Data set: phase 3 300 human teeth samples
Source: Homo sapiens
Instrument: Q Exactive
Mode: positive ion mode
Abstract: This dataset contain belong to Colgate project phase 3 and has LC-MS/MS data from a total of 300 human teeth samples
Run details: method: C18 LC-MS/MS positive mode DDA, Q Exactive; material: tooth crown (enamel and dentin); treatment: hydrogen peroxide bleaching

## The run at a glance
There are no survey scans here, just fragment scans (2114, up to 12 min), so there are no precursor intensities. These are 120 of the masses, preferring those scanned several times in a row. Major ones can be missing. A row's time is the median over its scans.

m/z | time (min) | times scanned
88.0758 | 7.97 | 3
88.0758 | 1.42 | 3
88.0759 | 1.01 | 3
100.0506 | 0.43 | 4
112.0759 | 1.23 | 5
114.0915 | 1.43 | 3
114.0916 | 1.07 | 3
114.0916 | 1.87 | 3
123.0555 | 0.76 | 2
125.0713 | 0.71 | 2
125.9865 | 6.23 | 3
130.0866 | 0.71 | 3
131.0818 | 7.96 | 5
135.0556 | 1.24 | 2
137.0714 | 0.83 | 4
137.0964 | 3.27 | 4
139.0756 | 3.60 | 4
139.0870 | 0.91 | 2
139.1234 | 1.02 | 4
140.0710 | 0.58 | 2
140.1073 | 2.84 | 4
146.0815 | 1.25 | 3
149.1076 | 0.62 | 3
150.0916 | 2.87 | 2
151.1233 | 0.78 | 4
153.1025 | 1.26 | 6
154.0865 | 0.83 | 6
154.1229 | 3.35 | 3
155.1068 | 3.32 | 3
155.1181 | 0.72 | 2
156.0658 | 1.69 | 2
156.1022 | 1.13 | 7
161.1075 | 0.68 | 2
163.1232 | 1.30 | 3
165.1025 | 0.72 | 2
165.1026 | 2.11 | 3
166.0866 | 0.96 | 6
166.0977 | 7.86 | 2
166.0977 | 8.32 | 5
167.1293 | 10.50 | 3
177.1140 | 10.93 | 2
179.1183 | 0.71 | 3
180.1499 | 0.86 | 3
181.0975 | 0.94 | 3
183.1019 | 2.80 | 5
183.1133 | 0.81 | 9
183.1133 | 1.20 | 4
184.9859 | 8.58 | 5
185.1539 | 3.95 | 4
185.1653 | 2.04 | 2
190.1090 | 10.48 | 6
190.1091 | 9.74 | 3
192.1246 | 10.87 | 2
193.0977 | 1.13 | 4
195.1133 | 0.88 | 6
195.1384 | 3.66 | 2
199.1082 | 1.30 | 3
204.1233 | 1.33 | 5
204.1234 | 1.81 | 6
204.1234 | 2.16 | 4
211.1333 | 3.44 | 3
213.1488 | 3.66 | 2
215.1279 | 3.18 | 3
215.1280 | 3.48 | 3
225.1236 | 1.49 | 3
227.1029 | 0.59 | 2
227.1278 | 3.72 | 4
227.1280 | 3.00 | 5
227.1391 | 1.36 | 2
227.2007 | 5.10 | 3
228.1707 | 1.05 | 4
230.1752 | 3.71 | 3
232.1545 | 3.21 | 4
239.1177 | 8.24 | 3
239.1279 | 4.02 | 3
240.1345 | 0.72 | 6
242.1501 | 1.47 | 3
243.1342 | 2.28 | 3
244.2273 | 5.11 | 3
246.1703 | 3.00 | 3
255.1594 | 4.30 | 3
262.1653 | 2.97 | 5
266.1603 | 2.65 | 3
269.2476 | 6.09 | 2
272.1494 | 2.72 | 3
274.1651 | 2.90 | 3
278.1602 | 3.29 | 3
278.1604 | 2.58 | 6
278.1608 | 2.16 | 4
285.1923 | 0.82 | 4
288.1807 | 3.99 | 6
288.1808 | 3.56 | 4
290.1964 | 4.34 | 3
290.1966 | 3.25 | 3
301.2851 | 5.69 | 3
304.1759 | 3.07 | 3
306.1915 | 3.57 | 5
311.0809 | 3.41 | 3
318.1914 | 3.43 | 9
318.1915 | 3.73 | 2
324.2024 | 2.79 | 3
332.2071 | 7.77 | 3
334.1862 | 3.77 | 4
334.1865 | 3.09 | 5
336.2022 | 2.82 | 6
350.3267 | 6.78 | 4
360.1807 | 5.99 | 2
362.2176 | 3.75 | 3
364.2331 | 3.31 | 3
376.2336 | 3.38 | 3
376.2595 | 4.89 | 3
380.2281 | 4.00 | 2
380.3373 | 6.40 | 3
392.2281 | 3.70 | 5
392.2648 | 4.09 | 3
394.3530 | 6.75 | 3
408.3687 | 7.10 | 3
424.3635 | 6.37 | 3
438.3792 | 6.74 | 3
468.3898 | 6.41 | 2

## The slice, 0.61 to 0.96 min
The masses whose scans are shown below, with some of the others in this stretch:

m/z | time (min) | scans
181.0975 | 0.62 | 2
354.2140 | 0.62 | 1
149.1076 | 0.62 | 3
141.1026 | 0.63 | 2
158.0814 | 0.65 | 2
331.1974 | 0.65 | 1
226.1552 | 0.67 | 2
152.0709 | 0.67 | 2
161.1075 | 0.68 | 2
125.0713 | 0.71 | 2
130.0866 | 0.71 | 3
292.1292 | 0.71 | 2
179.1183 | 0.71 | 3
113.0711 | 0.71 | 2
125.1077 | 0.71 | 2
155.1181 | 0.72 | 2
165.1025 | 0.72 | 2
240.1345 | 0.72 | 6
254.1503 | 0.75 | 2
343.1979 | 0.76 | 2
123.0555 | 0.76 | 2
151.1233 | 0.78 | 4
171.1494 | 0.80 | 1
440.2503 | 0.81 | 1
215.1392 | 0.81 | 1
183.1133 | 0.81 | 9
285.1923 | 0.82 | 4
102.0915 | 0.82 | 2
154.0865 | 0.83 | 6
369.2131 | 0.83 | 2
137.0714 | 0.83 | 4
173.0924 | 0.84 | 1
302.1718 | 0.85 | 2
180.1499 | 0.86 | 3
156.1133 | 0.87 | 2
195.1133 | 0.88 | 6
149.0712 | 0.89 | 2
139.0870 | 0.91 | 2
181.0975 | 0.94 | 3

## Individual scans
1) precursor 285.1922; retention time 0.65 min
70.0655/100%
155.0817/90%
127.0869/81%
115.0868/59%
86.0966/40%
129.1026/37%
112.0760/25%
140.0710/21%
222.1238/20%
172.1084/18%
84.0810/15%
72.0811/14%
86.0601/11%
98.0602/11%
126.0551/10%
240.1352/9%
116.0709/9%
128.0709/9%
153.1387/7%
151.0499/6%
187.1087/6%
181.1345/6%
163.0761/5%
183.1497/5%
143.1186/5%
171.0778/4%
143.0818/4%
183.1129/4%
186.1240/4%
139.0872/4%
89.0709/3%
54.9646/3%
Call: C13H25N4O3+; most likely C13H24N4O3 as [M+H]+. No structure assigned. (p = 0.90).
Annotated peaks: 240.1352 = C11H18N3O3+ loss of C2H7N; 222.1238 = C11H16N3O2+; 187.1087 = C8H15N2O3+ loss of C5H10N2; 183.1497 = C10H19N2O+ loss of C3H6N2O2; 183.1129 = C9H15N2O2+ loss of C4H10N2O; 181.1345 = C10H17N2O+ loss of C3H8N2O2; 172.1084 = C7H14N3O2+ loss of C6H11NO; 171.0778 = C7H11N2O3+ loss of C6H14N2; 163.0761 = C10H11O2+; 155.0817 = C7H11N2O2+ loss of C6H14N2O; 153.1387 = C9H17N2+ loss of C4H8N2O3; 151.0499 = C7H7N2O2+; 143.1186 = C7H15N2O+ loss of C6H10N2O2; 143.0818 = C6H11N2O2+ loss of C7H14N2O; 140.0710 = C7H10NO2+ loss of C6H15N3O; 129.1026 = C6H13N2O+ loss of C7H12N2O2; 128.0709 = C6H10NO2+ loss of C7H15N3O; 127.0869 = C6H11N2O+ loss of C7H14N2O2; 126.0551 = C6H8NO2+ loss of C7H17N3O; 116.0709 = C5H10NO2+ loss of C8H15N3O; 115.0868 = C5H11N2O+ loss of C8H14N2O2; 112.0760 = C6H10NO+ loss of C7H15N3O2; 98.0602 = C5H8NO+ loss of C8H17N3O2; 86.0966 = C5H12N+ loss of C8H13N3O3; 86.0601 = C4H8NO+ loss of C9H17N3O2; 84.0810 = C5H10N+; 72.0811 = C4H10N+; 70.0655 = C4H8N+

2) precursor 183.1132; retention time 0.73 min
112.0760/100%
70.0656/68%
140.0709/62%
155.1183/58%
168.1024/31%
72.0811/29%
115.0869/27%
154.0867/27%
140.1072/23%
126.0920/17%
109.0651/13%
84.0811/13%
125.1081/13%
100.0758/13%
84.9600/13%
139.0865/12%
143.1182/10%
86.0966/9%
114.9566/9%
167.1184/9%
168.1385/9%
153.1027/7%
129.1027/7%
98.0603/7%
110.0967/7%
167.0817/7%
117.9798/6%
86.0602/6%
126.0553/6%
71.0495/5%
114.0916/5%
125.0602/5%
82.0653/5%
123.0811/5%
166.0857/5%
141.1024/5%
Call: Tentative composition C9H15N2O2+. (p = 0.76).
Annotated peaks: 167.0817 = C8H11N2O2+ loss of CH4; 166.0857 = C9H12NO2+ loss of NH3; 155.1183 = C8H15N2O+ loss of CO; 154.0867 = C8H12NO2+ loss of CH3N; 153.1027 = C8H13N2O+ loss of CH2O; 141.1024 = C7H13N2O+ loss of C2H2O; 140.1072 = C8H14NO+ loss of HNCO; 140.0709 = C7H10NO2+ loss of C2H5N; 139.0865 = C7H11N2O+ loss of C2H4O; 129.1027 = C6H13N2O+ loss of C3H2O; 126.0920 = C7H12NO+ loss of C2H3NO; 126.0553 = C6H8NO2+ loss of C3H7N; 125.1081 = C7H13N2+ loss of C2H2O2; 125.0602 = C7H9O2+ loss of C2H6N2; 123.0811 = C8H11O+ loss of CH4N2O; 115.0869 = C5H11N2O+ loss of C4H4O; 114.0916 = C6H12NO+ loss of C3H3NO; 112.0760 = C6H10NO+ loss of C3H5NO; 110.0967 = C7H12N+ loss of C2H3NO2; 109.0651 = C7H9O+ loss of C2H6N2O; 100.0758 = C5H10NO+ loss of C4H5NO; 98.0603 = C5H8NO+ loss of C4H7NO; 86.0966 = C5H12N+ loss of C4H3NO2; 86.0602 = C4H8NO+ loss of C5H7NO; 84.0811 = C5H10N+ loss of C4H5NO2; 82.0653 = C5H8N+ loss of C4H7NO2; 72.0811 = C4H10N+ loss of C5H5NO2; 71.0495 = C4H7O+ loss of C5H8N2O; 70.0656 = C4H8N+ loss of C5H7NO2

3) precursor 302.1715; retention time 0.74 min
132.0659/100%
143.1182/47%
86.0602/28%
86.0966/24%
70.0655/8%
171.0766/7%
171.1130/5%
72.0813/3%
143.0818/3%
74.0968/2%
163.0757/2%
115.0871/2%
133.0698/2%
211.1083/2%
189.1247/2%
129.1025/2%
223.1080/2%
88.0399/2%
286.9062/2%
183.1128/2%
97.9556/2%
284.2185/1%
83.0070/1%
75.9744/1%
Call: C13H24N3O5+; most likely C13H23N3O5 as [M+H]+. No structure assigned. (p = 0.98).
Annotated peaks: 171.1130 = C8H15N2O2+ loss of C5H9NO3; 171.0766 = C7H11N2O3+ loss of C6H13NO2; 143.1182 = C7H15N2O+ loss of C6H9NO4; 132.0659 = C5H10NO3+ loss of C8H14N2O2; 86.0966 = C5H12N+; 86.0602 = C4H8NO+; 70.0655 = C4H8N+
Possible structures for C13H23N3O5 [M+H]+ (probability): CC(C)CC(NC(=O)CN)C(=O)N1CC(O)CC1C(=O)O: 0.27; CCC(C)C(NC(=O)CN)C(=O)N1CC(O)CC1C(=O)O (in silico): 0.06; none of these: 0.67

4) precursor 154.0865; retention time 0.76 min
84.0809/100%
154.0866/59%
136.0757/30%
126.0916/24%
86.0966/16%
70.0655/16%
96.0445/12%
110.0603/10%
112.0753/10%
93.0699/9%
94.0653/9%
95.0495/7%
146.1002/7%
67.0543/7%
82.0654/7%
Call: Composition C8H12NO2+; not identified further. (p = 1.00).
Annotated peaks: 154.0866 = C8H12NO2+ precursor; 136.0757 = C8H10NO+ loss of H2O; 126.0916 = C7H12NO+ loss of CO; 112.0753 = C6H10NO+ loss of C2H2O; 110.0603 = C6H8NO+ loss of C2H4O; 96.0445 = C5H6NO+ loss of C3H6O; 95.0495 = C6H7O+ loss of C2H5NO; 94.0653 = C6H8N+ loss of C2H4O2; 93.0699 = C7H9+ loss of CH3NO2; 84.0809 = C5H10N+ loss of C3H2O2; 82.0654 = C5H8N+ loss of C3H4O2; 70.0655 = C4H8N+ loss of C4H4O2; 67.0543 = C5H7+ loss of C3H5NO2

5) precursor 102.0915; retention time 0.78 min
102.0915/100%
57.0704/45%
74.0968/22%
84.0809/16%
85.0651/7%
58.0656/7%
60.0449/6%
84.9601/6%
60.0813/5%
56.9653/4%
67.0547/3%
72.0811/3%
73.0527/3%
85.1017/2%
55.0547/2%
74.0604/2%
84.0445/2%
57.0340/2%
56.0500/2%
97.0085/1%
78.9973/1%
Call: Composition C5H12NO+; not identified further. (p = 1.00).
Annotated peaks: 102.0915 = C5H12NO+ precursor; 85.0651 = C5H9O+ loss of NH3; 84.0809 = C5H10N+ loss of H2O; 74.0968 = C4H12N+ loss of CO; 74.0604 = C3H8NO+ loss of C2H4; 72.0811 = C4H10N+ loss of CH2O; 67.0547 = C5H7+ loss of H2O + NH3; 60.0813 = C3H10N+ loss of C2H2O; 60.0449 = C2H6NO+ loss of C3H6; 58.0656 = C3H8N+ loss of C2H4O; 57.0704 = C4H9+ loss of CH3NO; 57.0340 = C3H5O+ loss of C2H7N; 56.0500 = C3H6N+ loss of C2H6O; 55.0547 = C4H7+ loss of CH5NO

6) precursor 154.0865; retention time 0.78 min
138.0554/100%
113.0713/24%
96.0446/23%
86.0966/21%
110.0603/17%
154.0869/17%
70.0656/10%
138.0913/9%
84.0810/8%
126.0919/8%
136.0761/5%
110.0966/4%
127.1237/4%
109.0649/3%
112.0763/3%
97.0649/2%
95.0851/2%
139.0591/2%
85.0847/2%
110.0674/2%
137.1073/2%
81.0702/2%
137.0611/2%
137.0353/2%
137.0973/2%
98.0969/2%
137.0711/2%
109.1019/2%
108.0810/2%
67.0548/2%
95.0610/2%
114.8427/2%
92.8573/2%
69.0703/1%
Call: Composition C8H12NO2+; not identified further. (p = 1.00).
Annotated peaks: 154.0869 = C8H12NO2+ precursor; 138.0554 = C7H8NO2+ loss of CH4; 136.0761 = C8H10NO+ loss of H2O; 126.0919 = C7H12NO+ loss of CO; 110.0603 = C6H8NO+ loss of C2H4O; 96.0446 = C5H6NO+ loss of C3H6O; 84.0810 = C5H10N+ loss of C3H2O2; 70.0656 = C4H8N+ loss of C4H4O2

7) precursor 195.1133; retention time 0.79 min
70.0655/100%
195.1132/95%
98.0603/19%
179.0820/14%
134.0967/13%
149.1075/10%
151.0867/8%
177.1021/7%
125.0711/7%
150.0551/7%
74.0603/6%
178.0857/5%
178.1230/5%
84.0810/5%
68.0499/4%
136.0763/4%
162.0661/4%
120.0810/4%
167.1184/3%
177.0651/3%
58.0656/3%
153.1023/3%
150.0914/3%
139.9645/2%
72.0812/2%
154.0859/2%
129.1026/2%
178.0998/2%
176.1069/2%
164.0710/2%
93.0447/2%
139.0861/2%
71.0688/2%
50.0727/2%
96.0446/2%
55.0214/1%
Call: Composition C10H15N2O2+; not identified further. (p = 0.99).
Annotated peaks: 195.1132 = C10H15N2O2+ precursor; 179.0820 = C9H11N2O2+ loss of CH4; 178.0857 = C10H12NO2+ loss of NH3; 177.1021 = C10H13N2O+ loss of H2O; 151.0867 = C8H11N2O+ loss of C2H4O; 150.0551 = C8H8NO2+ loss of C2H7N; 149.1075 = C9H13N2+ loss of CH2O2; 136.0763 = C8H10NO+ loss of C2H5NO; 134.0967 = C9H12N+ loss of CH3NO2; 125.0711 = C6H9N2O+ loss of C4H6O; 98.0603 = C5H8NO+ loss of C5H7NO; 84.0810 = C5H10N+ loss of C5H5NO2; 74.0603 = C3H8NO+ loss of C7H7NO; 70.0655 = C4H8N+ loss of C6H7NO2; 68.0499 = C4H6N+ loss of C6H9NO2

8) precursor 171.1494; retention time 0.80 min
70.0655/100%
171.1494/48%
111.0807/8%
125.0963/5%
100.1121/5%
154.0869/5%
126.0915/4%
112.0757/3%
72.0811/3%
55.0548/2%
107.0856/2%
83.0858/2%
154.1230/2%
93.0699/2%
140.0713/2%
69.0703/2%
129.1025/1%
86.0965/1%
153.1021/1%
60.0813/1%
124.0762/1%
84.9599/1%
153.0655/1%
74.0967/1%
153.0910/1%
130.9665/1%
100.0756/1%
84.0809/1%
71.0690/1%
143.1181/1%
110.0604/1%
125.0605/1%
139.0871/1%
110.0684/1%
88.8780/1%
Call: C9H19N2O+; most likely C9H18N2O as [M+H]+. No structure assigned. (p = 0.81). Class: Carboxylic acids and derivatives.
Annotated peaks: 171.1494 = C9H19N2O+ precursor; 125.0963 = C8H13O+ loss of CH6N2; 111.0807 = C7H11O+ loss of C2H8N2; 100.1121 = C6H14N+ loss of C3H5NO; 70.0655 = C4H8N+ loss of C5H11NO

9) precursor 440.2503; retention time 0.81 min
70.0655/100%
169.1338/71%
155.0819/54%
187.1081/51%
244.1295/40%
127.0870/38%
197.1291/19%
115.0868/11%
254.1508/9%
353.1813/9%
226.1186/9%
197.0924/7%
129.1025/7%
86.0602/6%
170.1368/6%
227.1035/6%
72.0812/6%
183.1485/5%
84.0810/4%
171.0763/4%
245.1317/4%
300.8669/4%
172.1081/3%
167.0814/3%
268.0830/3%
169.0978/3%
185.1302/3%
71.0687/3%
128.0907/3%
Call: C20H34N5O6+; most likely C20H33N5O6 as [M+H]+. No structure assigned. (p = 0.94). Class: Polypeptides.
Annotated peaks: 353.1813 = C16H25N4O5+ loss of C4H9NO; 254.1508 = C12H20N3O3+ loss of C8H14N2O3; 244.1295 = C10H18N3O4+ loss of C10H16N2O2; 227.1035 = C10H15N2O4+; 226.1186 = C10H16N3O3+; 197.1291 = C10H17N2O2+; 197.0924 = C9H13N2O3+; 187.1081 = C8H15N2O3+; 171.0763 = C7H11N2O3+; 169.1338 = C9H17N2O+; 155.0819 = C7H11N2O2+; 129.1025 = C6H13N2O+; 127.0870 = C6H11N2O+; 115.0868 = C5H11N2O+; 86.0602 = C4H8NO+; 84.0810 = C5H10N+; 72.0812 = C4H10N+; 70.0655 = C4H8N+
Possible structures for C20H33N5O6 [M+H]+ (probability): CC(NC(=O)C1CCCN1C(=O)CNC(=O)C(NC(=O)C1CCCN1)C(C)C)C(=O)O (in silico): 0.14; none of these: 0.86

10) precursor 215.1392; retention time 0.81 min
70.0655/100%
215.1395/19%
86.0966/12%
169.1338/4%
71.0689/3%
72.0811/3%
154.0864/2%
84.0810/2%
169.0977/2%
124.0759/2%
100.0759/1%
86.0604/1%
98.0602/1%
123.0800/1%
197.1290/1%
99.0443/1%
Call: Formula C10H18N2O3, ion [M+H]+. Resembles H-Pro-Val-OH (CC(C)C(NC(=O)C1CCCN1)C(=O)O) but not peak for peak; possibly an isomer. Compound class: Organic acids and derivatives > Carboxylic acids and derivatives.
Annotated peaks: 215.1395 = C10H19N2O3+ precursor; 169.1338 = C9H17N2O+ loss of CH2O2; 123.0800 = C8H11O+ loss of C2H8N2O2; 86.0966 = C5H12N+ loss of C5H7NO3; 84.0810 = C5H10N+ loss of C5H9NO3; 72.0811 = C4H10N+ loss of C6H9NO3; 70.0655 = C4H8N+ loss of C6H11NO3

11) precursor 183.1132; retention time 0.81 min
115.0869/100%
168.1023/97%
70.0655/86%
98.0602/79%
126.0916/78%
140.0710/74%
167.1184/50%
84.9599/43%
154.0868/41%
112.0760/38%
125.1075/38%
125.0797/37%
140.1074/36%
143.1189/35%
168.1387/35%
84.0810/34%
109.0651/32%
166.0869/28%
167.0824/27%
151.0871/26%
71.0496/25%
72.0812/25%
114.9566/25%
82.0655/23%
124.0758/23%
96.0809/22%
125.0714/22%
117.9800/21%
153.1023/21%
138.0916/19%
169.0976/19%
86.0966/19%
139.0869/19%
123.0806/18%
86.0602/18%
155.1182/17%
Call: Tentative composition C9H15N2O2+. (p = 0.76).
Annotated peaks: 169.0976 = C8H13N2O2+ loss of CH2; 167.0824 = C8H11N2O2+ loss of CH4; 166.0869 = C9H12NO2+ loss of NH3; 155.1182 = C8H15N2O+ loss of CO; 154.0868 = C8H12NO2+ loss of CH3N; 153.1023 = C8H13N2O+ loss of CH2O; 151.0871 = C8H11N2O+ loss of CH4O; 140.1074 = C8H14NO+ loss of HNCO; 140.0710 = C7H10NO2+ loss of C2H5N; 139.0869 = C7H11N2O+ loss of C2H4O; 138.0916 = C8H12NO+ loss of CH3NO; 126.0916 = C7H12NO+ loss of C2H3NO; 125.1075 = C7H13N2+ loss of C2H2O2; 125.0714 = C6H9N2O+ loss of C3H6O; 124.0758 = C7H10NO+ loss of C2H5NO; 123.0806 = C8H11O+ loss of CH4N2O; 115.0869 = C5H11N2O+ loss of C4H4O; 112.0760 = C6H10NO+ loss of C3H5NO; 109.0651 = C7H9O+ loss of C2H6N2O; 98.0602 = C5H8NO+ loss of C4H7NO; 96.0809 = C6H10N+ loss of C3H5NO2; 86.0966 = C5H12N+ loss of C4H3NO2; 86.0602 = C4H8NO+ loss of C5H7NO; 84.0810 = C5H10N+ loss of C4H5NO2; 82.0655 = C5H8N+ loss of C4H7NO2; 72.0812 = C4H10N+ loss of C5H5NO2; 71.0496 = C4H7O+ loss of C5H8N2O; 70.0655 = C4H8N+ loss of C5H7NO2

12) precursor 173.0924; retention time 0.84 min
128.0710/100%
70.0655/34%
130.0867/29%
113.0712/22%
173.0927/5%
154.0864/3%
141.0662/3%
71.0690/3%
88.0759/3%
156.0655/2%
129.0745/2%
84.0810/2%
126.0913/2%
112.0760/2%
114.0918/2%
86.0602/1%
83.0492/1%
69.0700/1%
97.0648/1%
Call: Composition C7H13N2O3+; not identified further. (p = 1.00). Class: Carboxylic acids and derivatives.
Annotated peaks: 173.0927 = C7H13N2O3+ precursor; 130.0867 = C6H12NO2+ loss of HNCO; 128.0710 = C6H10NO2+ loss of CH3NO; 113.0712 = C5H9N2O+ loss of C2H4O2; 70.0655 = C4H8N+ loss of C3H5NO3

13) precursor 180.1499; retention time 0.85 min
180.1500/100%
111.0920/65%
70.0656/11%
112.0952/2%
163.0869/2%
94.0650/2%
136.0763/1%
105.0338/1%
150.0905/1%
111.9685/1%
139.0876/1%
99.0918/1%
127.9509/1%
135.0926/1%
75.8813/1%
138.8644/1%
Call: Composition C10H18N3+; not identified further. (p = 0.99).
Annotated peaks: 180.1500 = C10H18N3+ precursor; 111.0920 = C6H11N2+ loss of C4H7N; 70.0656 = C4H8N+ loss of C6H10N2

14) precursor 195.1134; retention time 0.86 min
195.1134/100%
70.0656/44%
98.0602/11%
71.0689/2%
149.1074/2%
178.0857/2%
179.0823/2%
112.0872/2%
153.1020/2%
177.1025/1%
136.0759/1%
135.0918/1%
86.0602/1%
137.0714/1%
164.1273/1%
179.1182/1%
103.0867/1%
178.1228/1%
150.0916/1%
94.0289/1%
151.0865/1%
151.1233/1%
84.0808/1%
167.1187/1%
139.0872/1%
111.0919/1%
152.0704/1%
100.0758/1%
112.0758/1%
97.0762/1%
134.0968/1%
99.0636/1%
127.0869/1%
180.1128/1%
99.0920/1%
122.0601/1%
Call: Composition C10H15N2O2+; not identified further. (p = 0.99).
Annotated peaks: 195.1134 = C10H15N2O2+ precursor; 179.0823 = C9H11N2O2+ loss of CH4; 178.0857 = C10H12NO2+ loss of NH3; 149.1074 = C9H13N2+ loss of CH2O2; 98.0602 = C5H8NO+ loss of C5H7NO; 70.0656 = C4H8N+ loss of C6H7NO2

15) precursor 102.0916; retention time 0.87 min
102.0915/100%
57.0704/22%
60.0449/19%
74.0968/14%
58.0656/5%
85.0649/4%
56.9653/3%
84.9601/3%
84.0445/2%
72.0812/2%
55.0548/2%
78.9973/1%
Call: Composition C5H12NO+; not identified further. (p = 1.00).
Annotated peaks: 102.0915 = C5H12NO+ precursor; 85.0649 = C5H9O+ loss of NH3; 74.0968 = C4H12N+ loss of CO; 72.0812 = C4H10N+ loss of CH2O; 60.0449 = C2H6NO+ loss of C3H6; 58.0656 = C3H8N+ loss of C2H4O; 57.0704 = C4H9+ loss of CH3NO; 55.0548 = C4H7+ loss of CH5NO

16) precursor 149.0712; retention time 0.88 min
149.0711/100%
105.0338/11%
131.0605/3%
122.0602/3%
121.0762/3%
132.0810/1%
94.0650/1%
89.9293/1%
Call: Composition C8H9N2O+; not identified further. (p = 1.00).
Annotated peaks: 149.0711 = C8H9N2O+ precursor; 131.0605 = C8H7N2+ loss of H2O; 122.0602 = C7H8NO+ loss of HCN; 121.0762 = C7H9N2+ loss of CO; 105.0338 = C7H5O+ loss of CH4N2; 94.0650 = C6H8N+ loss of C2HNO

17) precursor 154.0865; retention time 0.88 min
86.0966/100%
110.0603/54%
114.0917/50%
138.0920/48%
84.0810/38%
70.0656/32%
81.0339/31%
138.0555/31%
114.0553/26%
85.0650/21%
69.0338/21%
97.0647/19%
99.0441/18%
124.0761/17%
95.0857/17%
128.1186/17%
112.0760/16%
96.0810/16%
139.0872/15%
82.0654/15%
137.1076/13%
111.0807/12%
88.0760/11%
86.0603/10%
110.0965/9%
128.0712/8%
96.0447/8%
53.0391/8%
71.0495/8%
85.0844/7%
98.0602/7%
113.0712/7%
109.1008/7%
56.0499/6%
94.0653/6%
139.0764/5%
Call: Composition C8H12NO2+; not identified further. (p = 0.92).
Annotated peaks: 138.0555 = C7H8NO2+ loss of CH4; 128.0712 = C6H10NO2+ loss of C2H2; 124.0761 = C7H10NO+ loss of CH2O; 114.0553 = C5H8NO2+ loss of C3H4; 112.0760 = C6H10NO+ loss of C2H2O; 111.0807 = C7H11O+ loss of HNCO; 110.0965 = C7H12N+ loss of CO2; 110.0603 = C6H8NO+ loss of C2H4O; 99.0441 = C5H7O2+ loss of C3H5N; 98.0602 = C5H8NO+ loss of C3H4O; 97.0647 = C6H9O+ loss of C2H3NO; 96.0810 = C6H10N+ loss of C2H2O2; 96.0447 = C5H6NO+ loss of C3H6O; 95.0857 = C7H11+ loss of CHNO2; 94.0653 = C6H8N+ loss of C2H4O2; 88.0760 = C4H10NO+ loss of C4H2O; 86.0603 = C4H8NO+ loss of C4H4O; 85.0650 = C5H9O+ loss of C3H3NO; 84.0810 = C5H10N+ loss of C3H2O2; 82.0654 = C5H8N+ loss of C3H4O2; 81.0339 = C5H5O+ loss of C3H7NO; 71.0495 = C4H7O+ loss of C4H5NO; 70.0656 = C4H8N+ loss of C4H4O2; 69.0338 = C4H5O+ loss of C4H7NO; 56.0499 = C3H6N+ loss of C5H6O2; 53.0391 = C4H5+ loss of C4H7NO2

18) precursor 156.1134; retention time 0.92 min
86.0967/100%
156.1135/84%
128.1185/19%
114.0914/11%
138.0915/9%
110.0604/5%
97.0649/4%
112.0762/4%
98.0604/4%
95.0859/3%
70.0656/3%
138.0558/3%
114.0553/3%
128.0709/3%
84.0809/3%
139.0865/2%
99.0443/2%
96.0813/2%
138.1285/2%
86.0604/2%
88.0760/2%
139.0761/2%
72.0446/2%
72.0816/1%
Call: C7H14N3O+; most likely C7H13N3O as [M+H]+. No structure assigned. (p = 0.95).
Annotated peaks: 156.1135 = C7H14N3O+ precursor; 128.1185 = C6H14N3+ loss of CO; 114.0914 = C6H12NO+ loss of CH2N2; 110.0604 = C6H8NO+ loss of CH6N2; 86.0967 = C5H12N+ loss of C2H2N2O
Possible structures for C7H13N3O [M+H]+ (probability): 2-amino-4-(2-methylpropyl)-1,4-dihydroimidazol-5-one, CC(C)CC1N=C(N)NC1=O: 0.23; 2-amino-4-butyl-1,4-dihydroimidazol-5-one, CCCCC1N=C(N)NC1=O: 0.08; 4-imino-5-(2-methylpropyl)imidazolidin-2-one, CC(C)CC1NC(=O)NC1=N: 0.04; none of these: 0.65

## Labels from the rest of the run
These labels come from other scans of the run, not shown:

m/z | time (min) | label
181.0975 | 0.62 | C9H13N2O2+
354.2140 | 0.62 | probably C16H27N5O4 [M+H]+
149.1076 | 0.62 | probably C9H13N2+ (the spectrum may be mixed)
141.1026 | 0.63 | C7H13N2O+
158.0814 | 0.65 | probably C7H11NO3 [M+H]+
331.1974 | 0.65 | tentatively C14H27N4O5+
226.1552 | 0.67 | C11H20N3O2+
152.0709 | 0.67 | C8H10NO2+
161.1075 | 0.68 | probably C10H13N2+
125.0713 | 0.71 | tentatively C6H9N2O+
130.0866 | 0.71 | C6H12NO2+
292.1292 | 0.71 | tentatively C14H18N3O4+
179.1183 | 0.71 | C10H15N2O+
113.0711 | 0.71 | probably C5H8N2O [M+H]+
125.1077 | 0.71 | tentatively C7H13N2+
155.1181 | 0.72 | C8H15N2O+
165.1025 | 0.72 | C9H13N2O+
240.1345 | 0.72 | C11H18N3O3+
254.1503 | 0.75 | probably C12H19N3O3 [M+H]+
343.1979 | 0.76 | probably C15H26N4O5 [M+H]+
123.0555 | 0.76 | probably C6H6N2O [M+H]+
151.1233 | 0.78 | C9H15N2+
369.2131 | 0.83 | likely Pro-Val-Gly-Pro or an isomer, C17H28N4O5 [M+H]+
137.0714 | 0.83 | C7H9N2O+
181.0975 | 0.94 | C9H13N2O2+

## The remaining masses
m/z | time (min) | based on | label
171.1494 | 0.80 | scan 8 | probably C9H18N2O [M+H]+
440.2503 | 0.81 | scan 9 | probably C20H33N5O6 [M+H]+
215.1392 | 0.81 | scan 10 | tentatively H-Pro-Val-OH or an isomer, C10H18N2O3 [M+H]+
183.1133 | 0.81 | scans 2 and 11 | tentatively C9H15N2O2+
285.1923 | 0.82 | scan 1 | probably C13H24N4O3 [M+H]+
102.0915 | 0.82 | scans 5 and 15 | C5H12NO+
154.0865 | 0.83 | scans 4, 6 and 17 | C8H12NO2+
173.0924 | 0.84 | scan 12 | C7H13N2O3+
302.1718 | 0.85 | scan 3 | probably C13H23N3O5 [M+H]+
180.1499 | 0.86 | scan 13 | C10H18N3+
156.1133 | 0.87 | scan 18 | probably C7H13N3O [M+H]+
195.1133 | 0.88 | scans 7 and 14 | C10H15N2O2+
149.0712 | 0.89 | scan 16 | C8H9N2O+
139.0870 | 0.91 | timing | probably [M+H-NH3]+ of the molecule that gives 156.1133 (C7H13N3O)

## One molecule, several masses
- At 0.87 min, 2 masses probably come from one molecule, C7H13N3O: 156.1133 [M+H]+ and 139.0870 [M+H-NH3]+.